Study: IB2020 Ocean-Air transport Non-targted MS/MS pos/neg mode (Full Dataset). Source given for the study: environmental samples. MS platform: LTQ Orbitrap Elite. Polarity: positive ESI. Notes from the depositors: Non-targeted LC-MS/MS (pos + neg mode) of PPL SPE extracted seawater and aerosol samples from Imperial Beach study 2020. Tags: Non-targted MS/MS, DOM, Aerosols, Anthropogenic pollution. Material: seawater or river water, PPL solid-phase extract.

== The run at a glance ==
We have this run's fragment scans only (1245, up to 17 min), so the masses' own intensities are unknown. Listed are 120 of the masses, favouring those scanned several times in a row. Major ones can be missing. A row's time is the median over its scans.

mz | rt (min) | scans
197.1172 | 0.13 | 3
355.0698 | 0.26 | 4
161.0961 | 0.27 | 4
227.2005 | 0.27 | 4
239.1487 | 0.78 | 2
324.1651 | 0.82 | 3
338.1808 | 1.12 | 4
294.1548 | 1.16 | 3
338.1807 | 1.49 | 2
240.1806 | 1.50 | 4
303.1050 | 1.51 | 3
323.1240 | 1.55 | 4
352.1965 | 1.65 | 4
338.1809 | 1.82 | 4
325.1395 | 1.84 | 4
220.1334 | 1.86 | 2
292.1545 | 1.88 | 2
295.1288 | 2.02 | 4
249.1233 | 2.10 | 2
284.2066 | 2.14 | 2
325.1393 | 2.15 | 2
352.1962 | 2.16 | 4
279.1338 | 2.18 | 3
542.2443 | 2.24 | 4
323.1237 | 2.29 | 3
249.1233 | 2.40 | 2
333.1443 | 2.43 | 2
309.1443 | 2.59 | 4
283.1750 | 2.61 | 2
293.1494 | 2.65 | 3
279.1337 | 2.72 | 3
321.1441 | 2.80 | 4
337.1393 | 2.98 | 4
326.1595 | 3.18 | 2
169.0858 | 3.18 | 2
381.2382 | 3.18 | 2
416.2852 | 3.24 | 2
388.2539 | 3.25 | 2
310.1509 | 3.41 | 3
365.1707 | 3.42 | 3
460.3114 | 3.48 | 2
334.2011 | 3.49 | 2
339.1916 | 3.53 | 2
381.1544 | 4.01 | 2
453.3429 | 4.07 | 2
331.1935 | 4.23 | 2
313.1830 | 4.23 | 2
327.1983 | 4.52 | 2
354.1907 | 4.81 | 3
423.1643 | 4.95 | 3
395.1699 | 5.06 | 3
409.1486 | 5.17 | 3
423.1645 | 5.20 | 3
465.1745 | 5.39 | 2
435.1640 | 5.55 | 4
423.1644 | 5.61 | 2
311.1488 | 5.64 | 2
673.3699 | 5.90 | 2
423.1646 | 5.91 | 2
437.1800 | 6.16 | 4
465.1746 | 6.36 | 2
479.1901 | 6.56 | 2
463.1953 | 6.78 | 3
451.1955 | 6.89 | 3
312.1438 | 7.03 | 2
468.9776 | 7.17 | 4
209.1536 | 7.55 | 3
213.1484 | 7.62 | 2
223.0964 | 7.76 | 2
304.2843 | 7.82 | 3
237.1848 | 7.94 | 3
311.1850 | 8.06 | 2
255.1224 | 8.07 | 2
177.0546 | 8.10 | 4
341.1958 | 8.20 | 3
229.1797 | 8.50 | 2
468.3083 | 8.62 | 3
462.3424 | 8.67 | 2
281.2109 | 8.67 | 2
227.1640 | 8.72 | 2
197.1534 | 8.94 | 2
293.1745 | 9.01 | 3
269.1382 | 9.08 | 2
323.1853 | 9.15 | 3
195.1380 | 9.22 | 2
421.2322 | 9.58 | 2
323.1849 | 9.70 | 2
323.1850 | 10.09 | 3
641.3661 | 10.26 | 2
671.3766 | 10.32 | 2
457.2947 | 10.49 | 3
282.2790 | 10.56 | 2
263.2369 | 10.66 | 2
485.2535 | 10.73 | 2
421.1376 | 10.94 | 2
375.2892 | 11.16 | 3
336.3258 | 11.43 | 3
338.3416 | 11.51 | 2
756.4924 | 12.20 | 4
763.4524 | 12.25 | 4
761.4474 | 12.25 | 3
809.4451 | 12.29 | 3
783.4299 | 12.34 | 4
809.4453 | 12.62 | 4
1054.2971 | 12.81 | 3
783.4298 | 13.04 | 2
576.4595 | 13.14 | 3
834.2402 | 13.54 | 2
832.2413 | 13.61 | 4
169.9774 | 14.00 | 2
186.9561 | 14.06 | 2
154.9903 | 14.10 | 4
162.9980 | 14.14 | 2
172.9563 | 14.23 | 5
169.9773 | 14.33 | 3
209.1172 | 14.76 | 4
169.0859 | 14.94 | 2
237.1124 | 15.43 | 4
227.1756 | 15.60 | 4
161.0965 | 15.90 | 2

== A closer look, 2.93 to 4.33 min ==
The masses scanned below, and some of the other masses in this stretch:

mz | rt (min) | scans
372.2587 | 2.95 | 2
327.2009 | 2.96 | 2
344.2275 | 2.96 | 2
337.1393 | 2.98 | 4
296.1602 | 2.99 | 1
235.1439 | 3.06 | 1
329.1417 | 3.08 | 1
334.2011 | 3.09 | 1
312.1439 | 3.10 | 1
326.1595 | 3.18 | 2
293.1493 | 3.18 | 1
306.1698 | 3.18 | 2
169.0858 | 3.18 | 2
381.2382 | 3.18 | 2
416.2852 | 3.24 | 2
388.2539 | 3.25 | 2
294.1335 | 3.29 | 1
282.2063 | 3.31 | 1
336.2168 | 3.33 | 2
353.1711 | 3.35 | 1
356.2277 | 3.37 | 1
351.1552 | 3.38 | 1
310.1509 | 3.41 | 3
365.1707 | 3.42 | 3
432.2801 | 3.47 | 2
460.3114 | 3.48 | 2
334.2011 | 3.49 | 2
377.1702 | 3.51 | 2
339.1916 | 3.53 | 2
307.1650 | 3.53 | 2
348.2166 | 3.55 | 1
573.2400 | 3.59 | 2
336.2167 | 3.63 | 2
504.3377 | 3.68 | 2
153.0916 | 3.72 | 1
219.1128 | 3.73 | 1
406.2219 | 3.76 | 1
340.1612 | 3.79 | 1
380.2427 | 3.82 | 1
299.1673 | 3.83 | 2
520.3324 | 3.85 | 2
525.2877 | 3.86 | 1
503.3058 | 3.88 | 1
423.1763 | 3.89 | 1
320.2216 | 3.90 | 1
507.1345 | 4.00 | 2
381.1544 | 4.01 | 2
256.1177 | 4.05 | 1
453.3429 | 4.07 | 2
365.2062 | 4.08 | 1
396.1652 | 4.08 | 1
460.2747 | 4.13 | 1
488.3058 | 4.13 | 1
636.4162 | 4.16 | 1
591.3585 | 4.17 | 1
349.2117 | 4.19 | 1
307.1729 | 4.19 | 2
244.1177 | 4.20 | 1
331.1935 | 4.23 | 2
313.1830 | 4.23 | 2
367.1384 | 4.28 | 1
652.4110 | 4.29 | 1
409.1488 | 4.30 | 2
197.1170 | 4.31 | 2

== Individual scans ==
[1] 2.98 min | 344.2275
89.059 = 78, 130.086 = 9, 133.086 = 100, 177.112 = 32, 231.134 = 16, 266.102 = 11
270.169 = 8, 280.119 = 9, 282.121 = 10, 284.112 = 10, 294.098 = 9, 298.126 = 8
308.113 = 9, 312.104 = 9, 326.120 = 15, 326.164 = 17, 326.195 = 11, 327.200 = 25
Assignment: [M+NH4]+ of C14H30O8; best candidate, uncertain: heptaethylene glycol, OCCOCCOCCOCCOCCOCCOCCO. Estimated probability 0.61.
Chance of each structure for C14H30O8 [M+NH4]+: heptaethylene glycol, OCCOCCOCCOCCOCCOCCOCCO: 0.61 | other: 0.39
Peaks: 89.059 C4H9O2+ | 133.086 C6H13O3+ | 177.112 C8H17O4+ | 327.200 C14H31O8+ (NH3 lost)

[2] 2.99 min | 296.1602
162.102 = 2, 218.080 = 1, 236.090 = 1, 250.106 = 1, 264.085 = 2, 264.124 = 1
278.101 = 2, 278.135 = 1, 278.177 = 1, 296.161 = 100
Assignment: Best ion formula, uncertain: C14H22N3O4+. Another ion of the same compound would help confirm this.

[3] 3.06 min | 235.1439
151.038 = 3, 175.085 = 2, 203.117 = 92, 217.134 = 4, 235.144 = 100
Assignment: Best ion formula, uncertain: C13H19N2O2+. Estimated probability 0.84.
Peaks: 203.117 C12H15N2O+ (CH4O lost) | 235.144 C13H19N2O2+ (precursor)

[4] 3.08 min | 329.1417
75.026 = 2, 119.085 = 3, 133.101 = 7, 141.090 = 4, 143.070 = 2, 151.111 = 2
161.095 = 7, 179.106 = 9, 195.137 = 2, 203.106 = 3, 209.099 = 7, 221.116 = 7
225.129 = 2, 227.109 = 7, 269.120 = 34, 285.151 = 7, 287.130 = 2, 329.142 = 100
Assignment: Ion C16H25O5S+; neutral C16H24O5S, RDBE 5; structure open.
Peaks: 75.026 C3H7S+ | 119.085 C9H11+ | 133.101 C10H13+ | 141.090 C8H13O2+ | 143.070 C7H11O3+ | 151.111 C10H15O+ | 161.095 C11H13O+ | 179.106 C11H15O2+ | 195.137 C12H19O2+ | 203.106 C13H15O2+ | 209.099 C12H17OS+ | 221.116 C13H17O3+ | 225.129 C13H21OS+ | 227.109 C12H19O2S+ | 269.120 C14H21O3S+ (C2H4O2 lost) | 285.151 C15H25O3S+ (CO2 lost) | 287.130 C14H23O4S+ (C2H2O lost) | 329.142 C16H25O5S+ (precursor)

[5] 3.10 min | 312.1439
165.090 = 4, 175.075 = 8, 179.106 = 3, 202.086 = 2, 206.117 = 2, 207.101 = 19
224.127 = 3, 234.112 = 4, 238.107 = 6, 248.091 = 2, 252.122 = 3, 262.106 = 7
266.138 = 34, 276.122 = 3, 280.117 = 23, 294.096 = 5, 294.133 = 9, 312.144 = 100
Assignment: Likely formula C15H21NO6 ([M+H]+, ion C15H22NO6+). Estimated probability 0.89.
Chance of each structure for C15H21NO6 [M+H]+: Domoic acid, CC(=CC=CC(C)C(=O)O)C1CNC(C(=O)O)C1CC(=O)O: 0.22 | other: 0.78
Peaks: 165.090 C10H13O2+ | 175.075 C11H11O2+ | 179.106 C11H15O2+ | 202.086 C12H12NO2+ | 206.117 C12H16NO2+ | 207.101 C12H15O3+ | 224.127 C12H18NO3+ (C3H4O3 lost) | 234.112 C13H16NO3+ (C2H6O3 lost) | 238.107 C12H16NO4+ (C3H6O2 lost) | 248.091 C13H14NO4+ | 252.122 C13H18NO4+ (C2H4O2 lost) | 262.106 C14H16NO4+ | 266.138 C14H20NO4+ (CH2O2 lost) | 276.122 C15H18NO4+ (2 H2O lost) | 280.117 C14H18NO5+ (CH4O lost) | 294.133 C15H20NO5+ (H2O lost) | 312.144 C15H22NO6+ (precursor)

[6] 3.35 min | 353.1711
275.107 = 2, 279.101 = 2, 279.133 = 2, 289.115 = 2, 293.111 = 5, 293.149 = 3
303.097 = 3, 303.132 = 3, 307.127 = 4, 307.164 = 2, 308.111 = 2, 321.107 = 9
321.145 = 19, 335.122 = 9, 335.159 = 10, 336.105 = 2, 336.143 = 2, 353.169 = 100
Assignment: Best ion formula, uncertain: C17H25N2O6+. Another ion of the same compound would help confirm this.

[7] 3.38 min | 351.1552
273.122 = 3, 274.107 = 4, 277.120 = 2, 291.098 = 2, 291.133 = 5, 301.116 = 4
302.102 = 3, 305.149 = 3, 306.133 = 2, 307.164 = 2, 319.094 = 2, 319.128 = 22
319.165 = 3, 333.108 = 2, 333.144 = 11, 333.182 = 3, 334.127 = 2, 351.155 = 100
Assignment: Ion formula C17H23N2O6+; adduct and structure open. Estimated probability 0.97.
Peaks: 273.122 C15H17N2O3+ (C2H6O3 lost) | 274.107 C15H16NO4+ (C2H7NO2 lost) | 291.133 C15H19N2O4+ (C2H4O2 lost) | 302.102 C16H16NO5+ | 306.133 C16H20NO5+ (CH3NO lost) | 307.164 C16H23N2O4+ (CO2 lost) | 319.128 C16H19N2O5+ (CH4O lost) | 333.144 C17H21N2O5+ (H2O lost) | 334.127 C17H20NO6+ (NH3 lost) | 351.155 C17H23N2O6+ (precursor)

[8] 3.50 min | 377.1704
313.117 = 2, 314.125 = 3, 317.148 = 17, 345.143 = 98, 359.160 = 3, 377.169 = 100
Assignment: Likely formula C19H24N2O6 ([M+H]+, ion C19H25N2O6+). Estimated probability 0.93.
Peaks: 317.148 C17H21N2O4+ (C2H4O2 lost) | 345.143 C18H21N2O5+ (CH4O lost) | 377.169 C19H25N2O6+ (precursor)

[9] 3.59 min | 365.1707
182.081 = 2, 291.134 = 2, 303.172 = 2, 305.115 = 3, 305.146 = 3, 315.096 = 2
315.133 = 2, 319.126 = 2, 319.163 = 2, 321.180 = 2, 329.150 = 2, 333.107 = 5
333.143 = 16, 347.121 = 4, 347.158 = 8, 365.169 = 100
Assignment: Ion formula C18H25N2O6+; adduct and structure open. Estimated probability 0.98.
Peaks: 182.081 C9H12NO3+ | 315.133 C17H19N2O4+ | 319.163 C17H23N2O4+ (CH2O2 lost) | 321.180 C17H25N2O4+ (CO2 lost) | 333.143 C17H21N2O5+ (CH4O lost) | 347.158 C18H23N2O5+ (H2O lost) | 365.169 C18H25N2O6+ (precursor)

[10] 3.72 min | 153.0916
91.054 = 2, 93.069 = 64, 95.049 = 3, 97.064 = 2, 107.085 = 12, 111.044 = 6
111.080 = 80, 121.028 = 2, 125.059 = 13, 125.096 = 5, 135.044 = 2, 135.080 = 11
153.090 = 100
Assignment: Losses from the precursor: C2H4 to 125.059, C2H2O to 111.080, CH2O2 to 107.085, C2H4O2 to 93.069. Low-mass fragments fit 135.080 C9H11O+, 125.096 C8H13O+, 125.059 C7H9O2+, 111.080 C7H11O+, 111.044 C6H7O2+, 107.085 C8H11+, 93.069 C7H9+.

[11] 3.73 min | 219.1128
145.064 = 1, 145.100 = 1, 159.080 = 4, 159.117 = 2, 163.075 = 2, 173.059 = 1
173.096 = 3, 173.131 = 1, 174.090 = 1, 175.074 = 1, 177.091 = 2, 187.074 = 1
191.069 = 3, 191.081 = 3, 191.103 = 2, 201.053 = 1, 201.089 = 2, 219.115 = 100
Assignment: Losses from the precursor: C2H4 to 191.081, CH3NO to 174.090.

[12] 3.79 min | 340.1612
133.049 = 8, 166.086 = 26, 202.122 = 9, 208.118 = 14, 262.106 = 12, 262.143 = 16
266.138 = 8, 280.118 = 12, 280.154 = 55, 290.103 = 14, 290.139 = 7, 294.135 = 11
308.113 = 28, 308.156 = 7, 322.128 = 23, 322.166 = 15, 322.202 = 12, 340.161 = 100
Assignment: Losses from the precursor: C5H8O4 to 208.118. Low-mass fragments fit 166.086 C9H12NO2+, 133.049 C5H9O4+.

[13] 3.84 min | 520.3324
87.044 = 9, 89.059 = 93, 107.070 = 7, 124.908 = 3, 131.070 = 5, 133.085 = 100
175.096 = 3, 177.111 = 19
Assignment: undecaethylene glycol, C22H46O12, [M+NH4]+, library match (level 2). SMILES C(COCCOCCOCCOCCOCCOCCOCCOCCOCCO)OCCO.
Peaks: 87.044 C4H7O2+ | 89.059 C4H9O2+ | 131.070 C6H11O3+ | 133.085 C6H13O3+ | 175.096 C8H15O4+ | 177.111 C8H17O4+

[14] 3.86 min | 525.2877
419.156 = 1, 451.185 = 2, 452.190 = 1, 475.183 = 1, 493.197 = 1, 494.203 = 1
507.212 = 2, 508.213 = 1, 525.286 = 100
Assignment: Elutes with scan 13, and the two masses fit one molecule, C22H46O12, as [M+NH4]+ there and [M+Na]+ here. So this ion is probably C22H46NaO12+.

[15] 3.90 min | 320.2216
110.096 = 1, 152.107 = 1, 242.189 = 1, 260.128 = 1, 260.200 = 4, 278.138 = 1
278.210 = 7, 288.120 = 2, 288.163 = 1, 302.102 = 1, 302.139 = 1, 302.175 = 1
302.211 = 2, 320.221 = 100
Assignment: Ion formula C19H30NO3+; adduct and structure open. Estimated probability 1.00.
Peaks: 110.096 C7H12N+ | 152.107 C9H14NO+ | 242.189 C17H24N+ (C2H6O3 lost) | 260.200 C17H26NO+ (C2H4O2 lost) | 278.210 C17H28NO2+ (C2H2O lost) | 302.211 C19H28NO2+ (H2O lost) | 320.221 C19H30NO3+ (precursor)

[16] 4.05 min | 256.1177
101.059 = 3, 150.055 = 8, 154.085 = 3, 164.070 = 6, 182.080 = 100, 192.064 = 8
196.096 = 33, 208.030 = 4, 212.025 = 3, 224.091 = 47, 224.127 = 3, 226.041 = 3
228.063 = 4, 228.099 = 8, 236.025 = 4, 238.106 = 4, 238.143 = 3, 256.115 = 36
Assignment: Ion formula C12H18NO5+; adduct and structure open. Estimated probability 1.00.
Peaks: 150.055 C8H8NO2+ | 164.070 C9H10NO2+ (C3H8O3 lost) | 182.080 C9H12NO3+ (C3H6O2 lost) | 192.064 C10H10NO3+ | 196.096 C10H14NO3+ (C2H4O2 lost) | 224.091 C11H14NO4+ (CH4O lost) | 238.106 C12H16NO4+ (H2O lost) | 256.115 C12H18NO5+ (precursor)

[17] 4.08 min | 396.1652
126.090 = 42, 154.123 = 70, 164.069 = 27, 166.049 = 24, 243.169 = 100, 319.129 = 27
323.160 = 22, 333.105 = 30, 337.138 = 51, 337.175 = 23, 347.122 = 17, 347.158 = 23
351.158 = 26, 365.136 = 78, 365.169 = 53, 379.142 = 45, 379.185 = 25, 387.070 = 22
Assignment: Low-mass fragments fit 166.049 C8H8NO3+, 126.090 C7H12NO+.

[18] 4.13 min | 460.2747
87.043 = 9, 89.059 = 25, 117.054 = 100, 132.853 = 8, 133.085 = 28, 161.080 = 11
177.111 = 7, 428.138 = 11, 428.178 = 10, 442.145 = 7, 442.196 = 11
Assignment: [M+NH4]+ of C19H38O11, probably COC(=O)COCCOCCOCCOCCOCCOCCOCCOCCO. Estimated probability 0.72. Class: Carboxylic acids and derivatives.
Chance of each structure for C19H38O11 [M+NH4]+: COC(=O)COCCOCCOCCOCCOCCOCCOCCOCCO: 0.72 | O=C(O)CCOCCOCCOCCOCCOCCOCCOCCOCCO: 0.05 | other: 0.23
Peaks: 87.043 C4H7O2+ | 89.059 C4H9O2+ | 117.054 C5H9O3+ | 133.085 C6H13O3+ | 161.080 C7H13O4+ | 177.111 C8H17O4+

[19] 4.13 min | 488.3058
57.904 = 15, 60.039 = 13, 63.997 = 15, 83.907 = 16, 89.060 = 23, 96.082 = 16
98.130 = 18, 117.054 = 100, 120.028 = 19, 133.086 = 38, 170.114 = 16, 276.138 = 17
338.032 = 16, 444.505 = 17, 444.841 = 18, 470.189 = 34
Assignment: Ion formula C21H46NO11+; adduct and structure open. This scan alone may not settle the call.

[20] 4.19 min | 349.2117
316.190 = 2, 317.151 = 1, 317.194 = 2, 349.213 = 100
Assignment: Ion formula C19H29N2O4+; adduct and structure open. This scan alone may not settle the call.

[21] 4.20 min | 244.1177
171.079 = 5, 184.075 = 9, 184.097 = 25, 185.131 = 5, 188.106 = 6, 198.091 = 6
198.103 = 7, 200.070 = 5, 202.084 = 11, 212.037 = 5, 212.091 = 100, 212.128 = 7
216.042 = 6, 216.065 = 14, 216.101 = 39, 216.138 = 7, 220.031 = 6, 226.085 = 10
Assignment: Best ion formula, uncertain: C11H18NO5+. Estimated probability 0.81.
Peaks: 184.097 C9H14NO3+ (C2H4O2 lost) | 212.091 C10H14NO4+ (CH4O lost)

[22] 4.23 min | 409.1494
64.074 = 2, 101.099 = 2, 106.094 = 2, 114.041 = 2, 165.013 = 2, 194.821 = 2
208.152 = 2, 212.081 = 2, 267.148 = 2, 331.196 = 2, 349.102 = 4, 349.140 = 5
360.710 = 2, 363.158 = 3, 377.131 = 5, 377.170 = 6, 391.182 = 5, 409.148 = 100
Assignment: Ion formula C20H25O9+; adduct and structure open. This scan alone may not settle the call.

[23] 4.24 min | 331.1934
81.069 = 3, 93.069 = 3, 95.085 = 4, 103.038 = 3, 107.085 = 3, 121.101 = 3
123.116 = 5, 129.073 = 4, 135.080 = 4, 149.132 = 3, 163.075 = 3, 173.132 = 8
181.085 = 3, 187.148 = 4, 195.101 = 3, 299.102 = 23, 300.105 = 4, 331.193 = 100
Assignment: Low-mass fragments fit 173.132 C13H17+, 149.132 C11H17+, 123.116 C9H15+, 121.101 C9H13+, 107.085 C8H11+, 103.038 C4H7O3+, 95.085 C7H11+, 93.069 C7H9+, 81.069 C6H9+.

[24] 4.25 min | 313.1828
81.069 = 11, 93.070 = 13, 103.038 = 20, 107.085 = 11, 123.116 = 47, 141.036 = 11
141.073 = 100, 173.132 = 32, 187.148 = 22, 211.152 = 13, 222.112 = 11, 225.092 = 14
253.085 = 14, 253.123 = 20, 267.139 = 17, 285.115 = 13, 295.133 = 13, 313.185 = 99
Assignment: Tentative formulas, best first: C17H29O3S+, score 0.83. Assuming C17H29O3S+: assigned ions: 187.148 C14H19+, 173.132 C13H17+, 141.073 C8H13S+, 141.036 C7H9OS+, 123.116 C9H15+, 107.085 C8H11+, 103.038 C4H7O3+, 93.070 C7H9+, 81.069 C6H9+.

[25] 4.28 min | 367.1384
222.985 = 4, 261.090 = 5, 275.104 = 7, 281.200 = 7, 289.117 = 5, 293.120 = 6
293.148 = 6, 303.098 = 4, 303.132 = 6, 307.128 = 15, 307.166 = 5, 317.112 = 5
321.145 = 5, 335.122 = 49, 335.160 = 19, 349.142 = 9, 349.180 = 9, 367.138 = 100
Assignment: Best ion formula, uncertain: C18H23O8+. This scan alone may not settle the call.

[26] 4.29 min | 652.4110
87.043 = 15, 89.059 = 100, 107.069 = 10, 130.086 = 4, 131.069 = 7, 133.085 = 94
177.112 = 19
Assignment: [M+NH4]+ of C28H58O15, probably HO-PEG14-OH, OCCOCCOCCOCCOCCOCCOCCOCCOCCOCCOCCOCCOCCOCCO. Estimated probability 0.86.
Chance of each structure for C28H58O15 [M+NH4]+: HO-PEG14-OH, OCCOCCOCCOCCOCCOCCOCCOCCOCCOCCOCCOCCOCCOCCO: 0.86 | other: 0.14
Peaks: 87.043 C4H7O2+ | 89.059 C4H9O2+ | 107.069 C4H11O3+ | 131.069 C6H11O3+ | 133.085 C6H13O3+ | 177.112 C8H17O4+

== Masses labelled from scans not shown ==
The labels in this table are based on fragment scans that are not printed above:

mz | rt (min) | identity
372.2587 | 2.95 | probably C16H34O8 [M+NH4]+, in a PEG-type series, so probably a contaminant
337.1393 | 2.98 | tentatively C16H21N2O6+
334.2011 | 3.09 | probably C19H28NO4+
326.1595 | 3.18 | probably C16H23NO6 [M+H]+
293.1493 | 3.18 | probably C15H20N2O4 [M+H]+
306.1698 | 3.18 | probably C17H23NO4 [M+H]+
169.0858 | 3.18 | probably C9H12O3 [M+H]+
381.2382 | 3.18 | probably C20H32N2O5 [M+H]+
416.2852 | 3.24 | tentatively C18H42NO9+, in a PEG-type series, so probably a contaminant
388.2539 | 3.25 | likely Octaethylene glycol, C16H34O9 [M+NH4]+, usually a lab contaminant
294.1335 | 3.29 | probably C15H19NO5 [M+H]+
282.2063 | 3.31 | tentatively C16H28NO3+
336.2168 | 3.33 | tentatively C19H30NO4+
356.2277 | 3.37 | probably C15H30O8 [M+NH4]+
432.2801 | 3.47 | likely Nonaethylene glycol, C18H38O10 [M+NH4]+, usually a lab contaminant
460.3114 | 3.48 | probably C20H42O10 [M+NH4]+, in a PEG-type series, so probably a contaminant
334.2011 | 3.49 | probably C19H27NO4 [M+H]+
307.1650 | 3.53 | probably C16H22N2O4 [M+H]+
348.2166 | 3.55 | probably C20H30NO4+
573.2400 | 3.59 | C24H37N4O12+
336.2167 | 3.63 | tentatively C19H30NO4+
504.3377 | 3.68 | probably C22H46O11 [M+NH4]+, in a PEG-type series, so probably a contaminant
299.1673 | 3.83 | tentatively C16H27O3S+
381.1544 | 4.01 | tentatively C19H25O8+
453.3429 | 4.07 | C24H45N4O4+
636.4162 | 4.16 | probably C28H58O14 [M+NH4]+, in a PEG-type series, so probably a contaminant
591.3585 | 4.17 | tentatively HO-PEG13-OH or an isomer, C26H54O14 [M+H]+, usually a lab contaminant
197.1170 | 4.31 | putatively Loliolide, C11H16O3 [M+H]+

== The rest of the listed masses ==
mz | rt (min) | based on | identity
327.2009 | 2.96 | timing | probably [M+H]+ of the molecule that gives 344.2275 (tentatively heptaethylene glycol), usually a lab contaminant
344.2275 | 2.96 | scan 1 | tentatively heptaethylene glycol, C14H30O8 [M+NH4]+, usually a lab contaminant
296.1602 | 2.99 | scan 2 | tentatively C14H22N3O4+
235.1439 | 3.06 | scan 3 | tentatively C13H19N2O2+
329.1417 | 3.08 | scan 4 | C16H25O5S+
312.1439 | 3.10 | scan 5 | probably C15H21NO6 [M+H]+
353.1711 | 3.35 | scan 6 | tentatively C17H25N2O6+
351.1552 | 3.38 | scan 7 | C17H23N2O6+
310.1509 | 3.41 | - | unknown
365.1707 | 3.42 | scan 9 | C18H25N2O6+
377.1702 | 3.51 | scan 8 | probably C19H24N2O6 [M+H]+
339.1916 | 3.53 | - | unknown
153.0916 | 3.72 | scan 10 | unknown
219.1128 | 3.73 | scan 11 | unknown
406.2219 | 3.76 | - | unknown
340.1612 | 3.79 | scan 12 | unknown
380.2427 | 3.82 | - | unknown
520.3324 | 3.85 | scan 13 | putatively undecaethylene glycol, C22H46O12 [M+NH4]+, usually a lab contaminant
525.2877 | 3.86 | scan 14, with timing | probably [M+Na]+ of the molecule that gives 520.3324 (putatively undecaethylene glycol), usually a lab contaminant
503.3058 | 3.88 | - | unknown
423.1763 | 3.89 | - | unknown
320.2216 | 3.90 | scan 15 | C19H30NO3+
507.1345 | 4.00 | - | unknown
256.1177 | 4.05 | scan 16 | C12H18NO5+
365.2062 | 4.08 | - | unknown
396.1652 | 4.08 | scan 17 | unknown
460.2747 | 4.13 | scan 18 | likely COC(=O)COCCOCCOCCOCCOCCOCCOCCOCCO, C19H38O11 [M+NH4]+, usually a lab contaminant
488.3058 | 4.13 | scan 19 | probably C21H46NO11+
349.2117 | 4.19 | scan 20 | probably C19H29N2O4+
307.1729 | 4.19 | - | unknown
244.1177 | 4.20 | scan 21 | tentatively C11H18NO5+
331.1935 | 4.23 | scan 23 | unknown
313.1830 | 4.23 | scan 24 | unknown
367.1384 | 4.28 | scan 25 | tentatively C18H23O8+
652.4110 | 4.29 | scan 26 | likely HO-PEG14-OH, C28H58O15 [M+NH4]+, usually a lab contaminant
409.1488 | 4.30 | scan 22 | probably C20H25O9+

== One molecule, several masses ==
- At 2.96 min, 2 masses probably come from one molecule, tentatively heptaethylene glycol (C14H30O8), usually a lab contaminant: 344.2275 [M+NH4]+ and 327.2009 [M+H]+.
- At 3.85 min, 2 masses probably come from one molecule, putatively undecaethylene glycol (C22H46O12), usually a lab contaminant: 520.3324 [M+NH4]+ and 525.2877 [M+Na]+.